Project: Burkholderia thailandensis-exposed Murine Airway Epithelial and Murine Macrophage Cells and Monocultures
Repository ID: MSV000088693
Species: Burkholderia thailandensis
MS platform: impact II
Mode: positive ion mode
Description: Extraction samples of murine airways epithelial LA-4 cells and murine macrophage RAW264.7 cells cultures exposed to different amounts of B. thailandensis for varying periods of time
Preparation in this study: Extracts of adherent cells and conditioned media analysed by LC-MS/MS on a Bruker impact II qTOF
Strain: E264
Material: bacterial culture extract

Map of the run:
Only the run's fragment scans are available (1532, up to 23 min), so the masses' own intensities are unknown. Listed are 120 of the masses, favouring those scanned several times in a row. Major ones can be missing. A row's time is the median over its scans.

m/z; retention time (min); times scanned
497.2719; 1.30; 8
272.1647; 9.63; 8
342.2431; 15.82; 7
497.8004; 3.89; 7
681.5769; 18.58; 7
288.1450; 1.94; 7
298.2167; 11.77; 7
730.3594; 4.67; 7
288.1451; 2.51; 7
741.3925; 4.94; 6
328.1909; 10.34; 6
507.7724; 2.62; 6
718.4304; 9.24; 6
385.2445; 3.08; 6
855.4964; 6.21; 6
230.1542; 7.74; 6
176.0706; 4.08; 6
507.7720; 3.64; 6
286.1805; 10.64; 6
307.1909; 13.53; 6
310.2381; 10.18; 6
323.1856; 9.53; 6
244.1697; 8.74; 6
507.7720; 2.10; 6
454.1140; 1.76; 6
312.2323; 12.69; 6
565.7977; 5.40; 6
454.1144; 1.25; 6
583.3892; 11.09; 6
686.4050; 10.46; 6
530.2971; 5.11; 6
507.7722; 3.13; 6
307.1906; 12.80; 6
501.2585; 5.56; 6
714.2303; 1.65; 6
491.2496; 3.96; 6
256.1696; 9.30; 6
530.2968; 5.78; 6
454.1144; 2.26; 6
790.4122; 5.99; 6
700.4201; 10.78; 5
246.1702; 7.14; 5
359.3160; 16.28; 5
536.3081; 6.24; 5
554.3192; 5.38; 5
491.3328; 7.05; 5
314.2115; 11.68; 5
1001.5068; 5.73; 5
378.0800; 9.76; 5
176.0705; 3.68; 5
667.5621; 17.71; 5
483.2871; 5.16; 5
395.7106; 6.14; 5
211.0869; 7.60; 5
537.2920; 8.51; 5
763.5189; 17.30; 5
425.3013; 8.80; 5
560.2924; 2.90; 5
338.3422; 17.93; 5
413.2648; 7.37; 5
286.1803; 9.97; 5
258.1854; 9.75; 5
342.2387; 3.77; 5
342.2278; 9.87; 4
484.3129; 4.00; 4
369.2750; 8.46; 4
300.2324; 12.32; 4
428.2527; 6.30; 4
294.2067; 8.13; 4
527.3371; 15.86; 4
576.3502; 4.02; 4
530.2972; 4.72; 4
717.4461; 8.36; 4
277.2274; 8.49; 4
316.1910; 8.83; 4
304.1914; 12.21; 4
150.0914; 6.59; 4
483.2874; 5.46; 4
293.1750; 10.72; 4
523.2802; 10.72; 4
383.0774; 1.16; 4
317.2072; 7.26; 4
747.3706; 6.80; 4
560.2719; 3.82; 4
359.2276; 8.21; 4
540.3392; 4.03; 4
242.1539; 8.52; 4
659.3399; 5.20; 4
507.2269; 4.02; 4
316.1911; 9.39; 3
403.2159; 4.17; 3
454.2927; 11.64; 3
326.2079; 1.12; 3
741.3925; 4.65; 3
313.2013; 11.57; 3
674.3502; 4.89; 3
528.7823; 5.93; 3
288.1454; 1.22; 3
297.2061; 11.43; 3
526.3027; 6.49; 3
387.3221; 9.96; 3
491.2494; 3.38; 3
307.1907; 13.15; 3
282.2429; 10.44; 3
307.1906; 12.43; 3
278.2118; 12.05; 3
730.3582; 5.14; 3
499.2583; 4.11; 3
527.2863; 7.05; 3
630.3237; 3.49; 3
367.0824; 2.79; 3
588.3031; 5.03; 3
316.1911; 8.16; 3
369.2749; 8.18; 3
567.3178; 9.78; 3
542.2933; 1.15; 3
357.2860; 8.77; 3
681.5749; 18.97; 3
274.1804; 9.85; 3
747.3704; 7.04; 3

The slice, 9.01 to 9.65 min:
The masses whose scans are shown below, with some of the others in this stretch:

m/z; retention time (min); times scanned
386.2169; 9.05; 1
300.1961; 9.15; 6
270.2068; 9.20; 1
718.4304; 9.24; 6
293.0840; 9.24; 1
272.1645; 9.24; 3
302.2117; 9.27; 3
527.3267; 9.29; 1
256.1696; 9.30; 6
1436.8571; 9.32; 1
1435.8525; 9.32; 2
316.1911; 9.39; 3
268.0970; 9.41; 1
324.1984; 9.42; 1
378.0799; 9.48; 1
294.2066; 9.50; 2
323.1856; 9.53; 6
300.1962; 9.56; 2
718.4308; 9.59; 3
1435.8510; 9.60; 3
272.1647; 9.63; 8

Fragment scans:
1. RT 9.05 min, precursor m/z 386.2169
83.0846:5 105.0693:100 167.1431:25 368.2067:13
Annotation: Tentative composition C19H32NO7+.
Peak formulas, by exact mass: 83.0846 = C6H11+; 105.0693 = C8H9+; 167.1431 = C11H19O+; 368.2067 = C19H30NO6+ (loss of H2O)

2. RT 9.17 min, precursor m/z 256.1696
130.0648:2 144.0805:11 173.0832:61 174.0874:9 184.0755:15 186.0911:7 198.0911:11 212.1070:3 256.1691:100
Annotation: C17H21NO, seen as [M+H]+. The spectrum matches 2-(2-Heptenyl)-3-methyl-4-quinolinol, CCCCC=CCc1[nH]c2ccccc2c(=O)c1C (MSI level 2). A positional isomer or stereoisomer could give the same spectrum.
Peak formulas, by exact mass: 130.0648 = C9H8N+; 144.0805 = C10H10N+; 173.0832 = C11H11NO+•; 184.0755 = C12H10NO+ (loss of C5H12); 186.0911 = C12H12NO+ (loss of C5H10); 198.0911 = C13H12NO+ (piece *C=CCc1[nH]c2ccccc2c(=O)c1C); 212.1070 = C14H14NO+ (loss of C3H8); 256.1691 = C17H22NO+ (precursor)

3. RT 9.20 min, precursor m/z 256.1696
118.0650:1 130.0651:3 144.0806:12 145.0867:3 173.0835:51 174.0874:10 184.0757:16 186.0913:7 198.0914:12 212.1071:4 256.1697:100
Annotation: C17H21NO, seen as [M+H]+. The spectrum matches 2-(2-Heptenyl)-3-methyl-4-quinolinol, CCCCC=CCc1[nH]c2ccccc2c(=O)c1C (MSI level 2).
Peak formulas, by exact mass: 118.0650 = C8H8N+; 130.0651 = C9H8N+; 144.0806 = C10H10N+; 173.0835 = C11H11NO+•; 184.0757 = C12H10NO+ (loss of C5H12); 186.0913 = C12H12NO+ (loss of C5H10); 198.0914 = C13H12NO+ (piece *C=CCc1[nH]c2ccccc2c(=O)c1C); 212.1071 = C14H14NO+ (loss of C3H8); 256.1697 = C17H22NO+ (precursor)

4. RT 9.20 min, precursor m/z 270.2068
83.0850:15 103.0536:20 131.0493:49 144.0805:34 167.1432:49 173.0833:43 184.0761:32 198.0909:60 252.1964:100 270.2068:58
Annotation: Mass differences fit H2O to 252.1964. Small ions: 167.1432 C11H19O+.

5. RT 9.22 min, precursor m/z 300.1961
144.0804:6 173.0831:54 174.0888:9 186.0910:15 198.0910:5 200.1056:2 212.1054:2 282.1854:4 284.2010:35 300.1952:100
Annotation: C19H26NO2+; most likely C19H25NO2 as [M+H]+. No structure assigned.
Possible structures for C19H25NO2 [M+H]+ (probability): 1-hydroxy-3-methyl-2-[(E)-non-2-enyl]quinolin-4-one, CCCCCCC=CCc1c(C)c(=O)c2ccccc2n1O (44%); 2-[(E)-1-hydroxynon-2-enyl]-3-methyl-1H-quinolin-4-one, CCCCCCC=CC(O)c1[nH]c2ccccc2c(=O)c1C (5%); other (51%)
Peak formulas, by exact mass: 144.0804 = C10H10N+; 173.0831 = C11H11NO+•; 186.0910 = C12H12NO+; 198.0910 = C13H12NO+; 282.1854 = C19H24NO+ (loss of H2O); 300.1952 = C19H26NO2+ (precursor)

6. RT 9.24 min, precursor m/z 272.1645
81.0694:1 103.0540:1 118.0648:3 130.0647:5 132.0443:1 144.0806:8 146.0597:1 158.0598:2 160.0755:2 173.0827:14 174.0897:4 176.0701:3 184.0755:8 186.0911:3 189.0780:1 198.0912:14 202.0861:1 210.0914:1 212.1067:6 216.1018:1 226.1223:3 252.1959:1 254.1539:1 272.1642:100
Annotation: Putatively HMHQ-N-oxide:db (C17H21NO2, [M+H]+): CCCCC=CCc1c(C)c(O)c2ccccc2[n+]1[O-].
Peak formulas, by exact mass: 81.0694 = C6H9+; 103.0540 = C8H7+; 118.0648 = C8H8N+; 130.0647 = C9H8N+; 132.0443 = C8H6NO+; 144.0806 = C10H10N+; 146.0597 = C9H8NO+; 158.0598 = C10H8NO+; 160.0755 = C10H10NO+; 173.0827 = C11H11NO+•; 176.0701 = C10H10NO2+ (piece *c1c(C)c(O)c2ccccc2[n+]1[O-]); 184.0755 = C12H10NO+ (loss of C5H12O); 186.0911 = C12H12NO+ (loss of C5H10O); 198.0912 = C13H12NO+ (loss of C4H10O); 202.0861 = C12H12NO2+ (loss of C5H10); 210.0914 = C14H12NO+; 212.1067 = C14H14NO+ (loss of C3H8O); 216.1018 = C13H14NO2+ (piece *C=CCc1c(C)c(O)c2ccccc2[n+]1[O-]); 226.1223 = C15H16NO+ (loss of C2H6O); 254.1539 = C17H20NO+ (loss of H2O); 272.1642 = C17H22NO2+ (precursor)

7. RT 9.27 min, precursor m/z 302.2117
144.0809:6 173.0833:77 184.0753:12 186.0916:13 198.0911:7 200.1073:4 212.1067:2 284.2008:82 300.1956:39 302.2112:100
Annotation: C19H28NO2+; most likely C19H27NO2 as [M+H]+. No structure assigned. Likely class: Quinolines and derivatives.
Possible structures for C19H27NO2 [M+H]+ (probability): CCCCCCCCCc1c(C)c(O)c2ccccc2[n+]1[O-] (26%); Cc1c(CCCCCCCCCO)[nH]c2ccccc2c1=O (in silico) (4%); other (70%)
Peak formulas, by exact mass: 144.0809 = C10H10N+; 173.0833 = C11H11NO+•; 186.0916 = C12H12NO+; 200.1073 = C13H14NO+; 284.2008 = C19H26NO+ (loss of H2O); 302.2112 = C19H28NO2+ (precursor)

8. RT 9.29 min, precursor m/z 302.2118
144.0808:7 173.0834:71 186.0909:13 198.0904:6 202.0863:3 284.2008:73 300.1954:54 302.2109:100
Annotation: C19H28NO2+; most likely C19H27NO2 as [M+H]+. No structure assigned.
Possible structures for C19H27NO2 [M+H]+ (probability): CCCCCCCCCc1c(C)c(O)c2ccccc2[n+]1[O-] (26%); Cc1c(CCCCCCCCCO)[nH]c2ccccc2c1=O (in silico) (4%); other (70%)
Peak formulas, by exact mass: 144.0808 = C10H10N+; 173.0834 = C11H11NO+•; 186.0909 = C12H12NO+; 202.0863 = C12H12NO2+; 284.2008 = C19H26NO+ (loss of H2O); 302.2109 = C19H28NO2+ (precursor)

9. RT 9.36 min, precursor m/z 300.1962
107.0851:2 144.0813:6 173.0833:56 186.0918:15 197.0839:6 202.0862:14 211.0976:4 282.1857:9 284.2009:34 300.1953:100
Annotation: C19H26NO2+; most likely C19H25NO2 as [M+H]+. No structure assigned. Likely class: Quinolines and derivatives.
Possible structures for C19H25NO2 [M+H]+ (probability): 1-hydroxy-3-methyl-2-[(E)-non-2-enyl]quinolin-4-one, CCCCCCC=CCc1c(C)c(=O)c2ccccc2n1O (44%); 2-[(E)-1-hydroxynon-2-enyl]-3-methyl-1H-quinolin-4-one, CCCCCCC=CC(O)c1[nH]c2ccccc2c(=O)c1C (5%); other (51%)
Peak formulas, by exact mass: 144.0813 = C10H10N+; 173.0833 = C11H11NO+•; 186.0918 = C12H12NO+; 197.0839 = C13H11NO+•; 202.0862 = C12H12NO2+ (loss of C7H14); 282.1857 = C19H24NO+ (loss of H2O); 300.1953 = C19H26NO2+ (precursor)

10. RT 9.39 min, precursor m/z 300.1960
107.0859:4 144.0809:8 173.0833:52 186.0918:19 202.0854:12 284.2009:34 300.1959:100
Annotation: C19H26NO2+; most likely C19H25NO2 as [M+H]+. No structure assigned.
Possible structures for C19H25NO2 [M+H]+ (probability): 1-hydroxy-3-methyl-2-[(E)-non-2-enyl]quinolin-4-one, CCCCCCC=CCc1c(C)c(=O)c2ccccc2n1O (43%); 1-methyl-2-(8-oxononyl)quinolin-4-one, CC(=O)CCCCCCCc1cc(=O)c2ccccc2n1C (5%); other (52%)
Peak formulas, by exact mass: 107.0859 = C8H11+; 144.0809 = C10H10N+; 173.0833 = C11H11NO+•; 186.0918 = C12H12NO+; 202.0854 = C12H12NO2+ (loss of C7H14); 300.1959 = C19H26NO2+ (precursor)

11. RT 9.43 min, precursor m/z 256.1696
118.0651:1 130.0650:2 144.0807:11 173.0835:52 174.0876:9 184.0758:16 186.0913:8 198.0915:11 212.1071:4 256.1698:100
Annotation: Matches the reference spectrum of 2-(2-Heptenyl)-3-methyl-4-quinolinol. Formula C17H21NO, ion [M+H]+, structure CCCCC=CCc1[nH]c2ccccc2c(=O)c1C.
Peak formulas, by exact mass: 118.0651 = C8H8N+; 130.0650 = C9H8N+; 144.0807 = C10H10N+; 173.0835 = C11H11NO+•; 184.0758 = C12H10NO+ (loss of C5H12); 186.0913 = C12H12NO+ (loss of C5H10); 198.0915 = C13H12NO+ (piece *C=CCc1[nH]c2ccccc2c(=O)c1C); 212.1071 = C14H14NO+ (loss of C3H8); 256.1698 = C17H22NO+ (precursor)

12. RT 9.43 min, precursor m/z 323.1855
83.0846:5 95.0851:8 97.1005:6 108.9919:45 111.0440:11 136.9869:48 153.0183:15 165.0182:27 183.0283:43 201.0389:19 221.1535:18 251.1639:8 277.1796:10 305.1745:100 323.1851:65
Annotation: C18H27O5+; most likely C18H26O5 as [M+H]+. No structure assigned.
Possible structures for C18H26O5 [M+H]+ (probability): CCCCCCCC=C(C)C(=O)c1cc(C(=O)CCO)oc1O (in silico) (11%); other (89%)
Peak formulas, by exact mass: 83.0846 = C6H11+; 95.0851 = C7H11+; 97.1005 = C7H13+; 111.0440 = C6H7O2+; 153.0183 = C7H5O4+; 165.0182 = C8H5O4+; 183.0283 = C8H7O5+; 221.1535 = C14H21O2+; 251.1639 = C15H23O3+ (loss of C3H4O2); 277.1796 = C17H25O3+ (loss of CH2O2); 305.1745 = C18H25O4+ (loss of H2O); 323.1851 = C18H27O5+ (precursor)

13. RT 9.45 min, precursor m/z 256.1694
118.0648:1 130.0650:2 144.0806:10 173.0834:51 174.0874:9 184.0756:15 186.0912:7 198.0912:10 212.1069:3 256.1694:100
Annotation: Level 2: 2-(2-Heptenyl)-3-methyl-4-quinolinol | C17H21NO | [M+H]+ | C(C=CCCCC)c1[nH]c2ccccc2c(=O)c1C No standard was run, so an isomer is possible.
Peak formulas, by exact mass: 118.0648 = C8H8N+; 130.0650 = C9H8N+; 144.0806 = C10H10N+; 173.0834 = C11H11NO+•; 184.0756 = C12H10NO+ (loss of C5H12); 186.0912 = C12H12NO+ (loss of C5H10); 198.0912 = C13H12NO+ (piece *C=CCc1[nH]c2ccccc2c(=O)c1C); 212.1069 = C14H14NO+ (loss of C3H8); 256.1694 = C17H22NO+ (precursor)

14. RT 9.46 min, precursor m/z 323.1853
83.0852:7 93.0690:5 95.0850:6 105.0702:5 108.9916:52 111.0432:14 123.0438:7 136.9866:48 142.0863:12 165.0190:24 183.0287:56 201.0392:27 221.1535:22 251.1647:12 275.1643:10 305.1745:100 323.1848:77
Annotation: C18H27O5+; most likely C18H26O5 as [M+H]+. No structure assigned.
Possible structures for C18H26O5 [M+H]+ (probability): CCCCCCCC=C(C)C(=O)c1cc(C(=O)CCO)oc1O (in silico) (11%); other (89%)
Peak formulas, by exact mass: 83.0852 = C6H11+; 93.0690 = C7H9+; 95.0850 = C7H11+; 105.0702 = C8H9+; 111.0432 = C6H7O2+; 123.0438 = C7H7O2+; 165.0190 = C8H5O4+; 183.0287 = C8H7O5+; 221.1535 = C14H21O2+; 251.1647 = C15H23O3+ (loss of C3H4O2); 275.1643 = C17H23O3+ (loss of CH4O2); 305.1745 = C18H25O4+ (loss of H2O); 323.1848 = C18H27O5+ (precursor)

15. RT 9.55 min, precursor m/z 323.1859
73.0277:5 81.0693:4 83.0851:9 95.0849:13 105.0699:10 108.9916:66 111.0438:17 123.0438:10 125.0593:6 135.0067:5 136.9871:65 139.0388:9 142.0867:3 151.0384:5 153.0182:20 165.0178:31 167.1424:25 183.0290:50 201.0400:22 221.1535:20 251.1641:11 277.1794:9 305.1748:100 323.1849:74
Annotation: C18H27O5+; most likely C18H26O5 as [M+H]+. No structure assigned.
Possible structures for C18H26O5 [M+H]+ (probability): CCCCCCCC=C(C)C(=O)c1cc(C(=O)CCO)oc1O (in silico) (11%); other (89%)
Peak formulas, by exact mass: 73.0277 = C3H5O2+; 81.0693 = C6H9+; 83.0851 = C6H11+; 95.0849 = C7H11+; 105.0699 = C8H9+; 111.0438 = C6H7O2+; 123.0438 = C7H7O2+; 125.0593 = C7H9O2+; 139.0388 = C7H7O3+; 151.0384 = C8H7O3+; 153.0182 = C7H5O4+; 165.0178 = C8H5O4+; 167.1424 = C11H19O+; 183.0290 = C8H7O5+; 221.1535 = C14H21O2+; 251.1641 = C15H23O3+ (loss of C3H4O2); 277.1794 = C17H25O3+ (loss of CH2O2); 305.1748 = C18H25O4+ (loss of H2O); 323.1849 = C18H27O5+ (precursor)

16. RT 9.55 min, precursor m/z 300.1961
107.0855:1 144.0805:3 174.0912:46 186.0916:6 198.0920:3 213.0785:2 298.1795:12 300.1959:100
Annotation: C19H26NO2+; most likely C19H25NO2 as [M+H]+. No structure assigned.
Peak formulas, by exact mass: 144.0805 = C10H10N+; 174.0912 = C11H12NO+; 186.0916 = C12H12NO+; 198.0920 = C13H12NO+; 300.1959 = C19H26NO2+ (precursor)

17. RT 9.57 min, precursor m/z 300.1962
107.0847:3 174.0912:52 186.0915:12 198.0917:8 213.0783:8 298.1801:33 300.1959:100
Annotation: C19H26NO2+; most likely C19H25NO2 as [M+H]+. No structure assigned.
Peak formulas, by exact mass: 107.0847 = C8H11+; 174.0912 = C11H12NO+; 186.0915 = C12H12NO+; 198.0917 = C13H12NO+; 300.1959 = C19H26NO2+ (precursor)

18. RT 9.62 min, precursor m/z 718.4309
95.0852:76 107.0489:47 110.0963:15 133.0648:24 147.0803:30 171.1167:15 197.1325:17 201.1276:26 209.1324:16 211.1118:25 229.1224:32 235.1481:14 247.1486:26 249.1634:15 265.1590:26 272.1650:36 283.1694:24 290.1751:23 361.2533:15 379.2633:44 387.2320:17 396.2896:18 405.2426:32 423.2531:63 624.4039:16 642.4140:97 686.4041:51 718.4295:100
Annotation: Mass differences fit CH4O to 686.4041. Formula candidates: C43H60NO8+ 0.50. Top candidate: [M+H]+ of C43H59NO8. Under C43H60NO8+: assigned ions: 686.4041 C42H56NO7+, 642.4140 C41H56NO5+, 624.4039 C41H54NO4+, 423.2531 C27H35O4+, 405.2426 C27H33O3+, 396.2896 C26H38NO2+, 387.2320 C27H31O2+, 379.2633 C26H35O2+, 361.2533 C26H33O+, 290.1751 C17H24NO3+, 283.1694 C19H23O2+, 272.1650 C17H22NO2+, 265.1590 C19H21O+, 249.1634 C19H21+, 247.1486 C19H19+, 235.1481 C18H19+, 229.1224 C15H17O2+, 211.1118 C15H15O+, 209.1324 C16H17+, 201.1276 C14H17O+, 197.1325 C15H17+, 171.1167 C13H15+, 147.0803 C10H11O+, 133.0648 C9H9O+, 110.0963 C7H12N+, 107.0489 C7H7O+, 95.0852 C7H11+.

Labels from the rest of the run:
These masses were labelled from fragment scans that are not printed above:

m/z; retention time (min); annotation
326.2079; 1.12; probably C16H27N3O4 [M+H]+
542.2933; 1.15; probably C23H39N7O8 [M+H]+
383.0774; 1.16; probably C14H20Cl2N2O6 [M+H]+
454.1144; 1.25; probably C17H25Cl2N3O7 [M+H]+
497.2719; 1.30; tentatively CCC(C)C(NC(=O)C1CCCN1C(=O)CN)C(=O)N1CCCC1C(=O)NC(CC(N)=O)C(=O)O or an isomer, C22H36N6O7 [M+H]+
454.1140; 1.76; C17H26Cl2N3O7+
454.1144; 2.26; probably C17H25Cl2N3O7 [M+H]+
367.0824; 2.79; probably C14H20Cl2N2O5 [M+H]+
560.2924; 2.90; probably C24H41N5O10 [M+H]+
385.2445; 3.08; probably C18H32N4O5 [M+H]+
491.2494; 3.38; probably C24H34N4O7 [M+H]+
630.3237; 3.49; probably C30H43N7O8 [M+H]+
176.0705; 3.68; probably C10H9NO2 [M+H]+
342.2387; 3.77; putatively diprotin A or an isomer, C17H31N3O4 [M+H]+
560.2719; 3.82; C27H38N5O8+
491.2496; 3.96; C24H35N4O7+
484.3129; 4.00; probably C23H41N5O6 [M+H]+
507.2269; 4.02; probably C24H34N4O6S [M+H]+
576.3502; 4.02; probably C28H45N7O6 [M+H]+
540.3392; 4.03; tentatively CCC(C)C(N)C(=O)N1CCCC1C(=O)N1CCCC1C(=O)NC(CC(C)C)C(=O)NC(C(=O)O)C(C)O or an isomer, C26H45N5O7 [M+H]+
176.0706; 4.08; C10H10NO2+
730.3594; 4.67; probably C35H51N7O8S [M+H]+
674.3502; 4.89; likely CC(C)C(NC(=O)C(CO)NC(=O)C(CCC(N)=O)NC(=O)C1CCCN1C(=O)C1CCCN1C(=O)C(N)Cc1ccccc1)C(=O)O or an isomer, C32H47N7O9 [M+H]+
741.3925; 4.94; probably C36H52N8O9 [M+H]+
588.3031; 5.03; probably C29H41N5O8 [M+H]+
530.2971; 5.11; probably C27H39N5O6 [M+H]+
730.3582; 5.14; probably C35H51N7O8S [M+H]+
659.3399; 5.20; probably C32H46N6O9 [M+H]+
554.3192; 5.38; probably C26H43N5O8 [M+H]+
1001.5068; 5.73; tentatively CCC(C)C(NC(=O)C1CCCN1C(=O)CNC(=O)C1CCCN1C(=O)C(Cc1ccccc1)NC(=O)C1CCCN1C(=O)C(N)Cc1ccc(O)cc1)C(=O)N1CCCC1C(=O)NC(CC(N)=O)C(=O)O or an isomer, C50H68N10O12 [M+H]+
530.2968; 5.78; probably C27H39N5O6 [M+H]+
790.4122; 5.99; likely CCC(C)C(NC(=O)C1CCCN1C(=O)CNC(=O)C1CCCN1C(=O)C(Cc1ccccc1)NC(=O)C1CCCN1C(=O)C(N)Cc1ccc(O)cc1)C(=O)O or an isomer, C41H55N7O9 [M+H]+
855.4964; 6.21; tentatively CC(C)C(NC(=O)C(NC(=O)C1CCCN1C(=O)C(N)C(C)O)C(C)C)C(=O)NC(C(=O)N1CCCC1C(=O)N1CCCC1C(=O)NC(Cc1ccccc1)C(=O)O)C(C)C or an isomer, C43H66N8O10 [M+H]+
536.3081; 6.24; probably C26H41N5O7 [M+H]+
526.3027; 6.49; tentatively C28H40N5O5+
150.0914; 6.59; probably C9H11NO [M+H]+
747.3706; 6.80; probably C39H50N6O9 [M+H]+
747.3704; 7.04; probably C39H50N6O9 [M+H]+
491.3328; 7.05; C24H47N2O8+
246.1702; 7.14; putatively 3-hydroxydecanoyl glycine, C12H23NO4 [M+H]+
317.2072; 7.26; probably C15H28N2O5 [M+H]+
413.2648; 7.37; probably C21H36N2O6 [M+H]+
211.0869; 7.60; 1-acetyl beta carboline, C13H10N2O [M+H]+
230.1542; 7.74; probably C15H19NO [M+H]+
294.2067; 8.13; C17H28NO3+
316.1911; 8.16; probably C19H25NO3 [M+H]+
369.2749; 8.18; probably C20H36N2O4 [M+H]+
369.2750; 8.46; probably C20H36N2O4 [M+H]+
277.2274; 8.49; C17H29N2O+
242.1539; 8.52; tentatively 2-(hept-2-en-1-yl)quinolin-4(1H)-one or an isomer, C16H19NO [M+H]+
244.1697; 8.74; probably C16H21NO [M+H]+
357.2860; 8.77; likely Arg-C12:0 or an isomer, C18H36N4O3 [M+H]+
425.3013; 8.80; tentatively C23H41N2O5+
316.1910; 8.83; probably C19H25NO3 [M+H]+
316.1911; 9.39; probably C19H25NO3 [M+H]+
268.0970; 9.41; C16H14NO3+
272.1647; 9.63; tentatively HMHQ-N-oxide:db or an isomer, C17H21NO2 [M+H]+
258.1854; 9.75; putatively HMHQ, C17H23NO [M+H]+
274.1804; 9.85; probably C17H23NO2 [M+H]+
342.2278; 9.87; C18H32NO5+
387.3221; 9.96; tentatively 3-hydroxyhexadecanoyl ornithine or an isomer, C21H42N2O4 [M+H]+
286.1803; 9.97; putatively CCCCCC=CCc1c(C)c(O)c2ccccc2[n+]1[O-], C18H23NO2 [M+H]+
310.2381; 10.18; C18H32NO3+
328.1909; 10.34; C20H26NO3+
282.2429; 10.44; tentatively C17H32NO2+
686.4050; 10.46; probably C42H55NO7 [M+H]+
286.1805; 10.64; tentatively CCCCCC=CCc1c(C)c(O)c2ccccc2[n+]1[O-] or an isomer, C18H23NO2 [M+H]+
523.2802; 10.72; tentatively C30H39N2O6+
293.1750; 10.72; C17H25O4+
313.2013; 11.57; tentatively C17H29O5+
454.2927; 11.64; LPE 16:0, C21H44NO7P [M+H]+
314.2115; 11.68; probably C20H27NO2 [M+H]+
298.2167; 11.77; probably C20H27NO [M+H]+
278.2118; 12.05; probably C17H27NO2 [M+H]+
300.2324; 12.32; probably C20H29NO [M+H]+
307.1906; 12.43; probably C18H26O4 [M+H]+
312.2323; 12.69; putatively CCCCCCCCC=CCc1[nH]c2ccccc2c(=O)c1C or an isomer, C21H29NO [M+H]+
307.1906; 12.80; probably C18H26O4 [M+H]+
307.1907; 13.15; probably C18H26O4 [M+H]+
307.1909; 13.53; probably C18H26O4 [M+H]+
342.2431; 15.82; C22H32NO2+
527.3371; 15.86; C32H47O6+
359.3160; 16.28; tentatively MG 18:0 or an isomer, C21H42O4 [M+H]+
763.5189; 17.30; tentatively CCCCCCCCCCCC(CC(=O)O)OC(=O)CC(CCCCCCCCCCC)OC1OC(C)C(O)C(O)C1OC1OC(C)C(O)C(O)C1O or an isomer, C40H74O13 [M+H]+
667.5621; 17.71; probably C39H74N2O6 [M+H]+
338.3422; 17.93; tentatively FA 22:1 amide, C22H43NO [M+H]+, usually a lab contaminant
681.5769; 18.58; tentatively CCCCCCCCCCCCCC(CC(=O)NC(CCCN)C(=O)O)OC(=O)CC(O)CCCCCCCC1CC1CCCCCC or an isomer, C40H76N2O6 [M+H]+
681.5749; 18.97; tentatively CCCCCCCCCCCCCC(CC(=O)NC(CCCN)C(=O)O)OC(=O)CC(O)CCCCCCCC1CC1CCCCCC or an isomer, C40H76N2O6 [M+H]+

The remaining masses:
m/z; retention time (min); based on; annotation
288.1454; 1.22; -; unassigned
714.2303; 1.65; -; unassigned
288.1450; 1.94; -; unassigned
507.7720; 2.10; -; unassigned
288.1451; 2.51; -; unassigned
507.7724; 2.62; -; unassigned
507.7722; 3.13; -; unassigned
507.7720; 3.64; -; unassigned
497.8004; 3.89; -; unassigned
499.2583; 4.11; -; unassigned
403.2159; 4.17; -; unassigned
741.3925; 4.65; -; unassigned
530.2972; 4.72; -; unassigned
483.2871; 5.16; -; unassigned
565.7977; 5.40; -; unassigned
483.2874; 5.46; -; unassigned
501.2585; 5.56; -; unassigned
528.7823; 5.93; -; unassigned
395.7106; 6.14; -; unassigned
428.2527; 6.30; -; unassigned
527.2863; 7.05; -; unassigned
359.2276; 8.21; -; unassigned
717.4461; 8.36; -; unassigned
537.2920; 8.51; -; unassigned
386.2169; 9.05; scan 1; tentatively C19H32NO7+
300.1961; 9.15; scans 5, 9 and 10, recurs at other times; probably C19H25NO2 [M+H]+ (perhaps background, or a peak's tail)
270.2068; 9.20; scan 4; unassigned
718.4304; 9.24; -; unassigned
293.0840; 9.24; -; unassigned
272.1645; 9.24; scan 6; putatively HMHQ-N-oxide:db, C17H21NO2 [M+H]+
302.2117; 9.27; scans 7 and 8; probably C19H27NO2 [M+H]+
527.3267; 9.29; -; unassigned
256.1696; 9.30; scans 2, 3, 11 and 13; putatively 2-(2-Heptenyl)-3-methyl-4-quinolinol, C17H21NO [M+H]+
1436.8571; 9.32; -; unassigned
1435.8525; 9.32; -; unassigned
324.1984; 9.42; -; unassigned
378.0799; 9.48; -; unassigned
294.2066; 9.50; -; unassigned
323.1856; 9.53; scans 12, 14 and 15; probably C18H26O5 [M+H]+
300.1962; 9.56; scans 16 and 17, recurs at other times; probably C19H25NO2 [M+H]+ (perhaps background, or a peak's tail)
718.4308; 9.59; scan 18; unassigned
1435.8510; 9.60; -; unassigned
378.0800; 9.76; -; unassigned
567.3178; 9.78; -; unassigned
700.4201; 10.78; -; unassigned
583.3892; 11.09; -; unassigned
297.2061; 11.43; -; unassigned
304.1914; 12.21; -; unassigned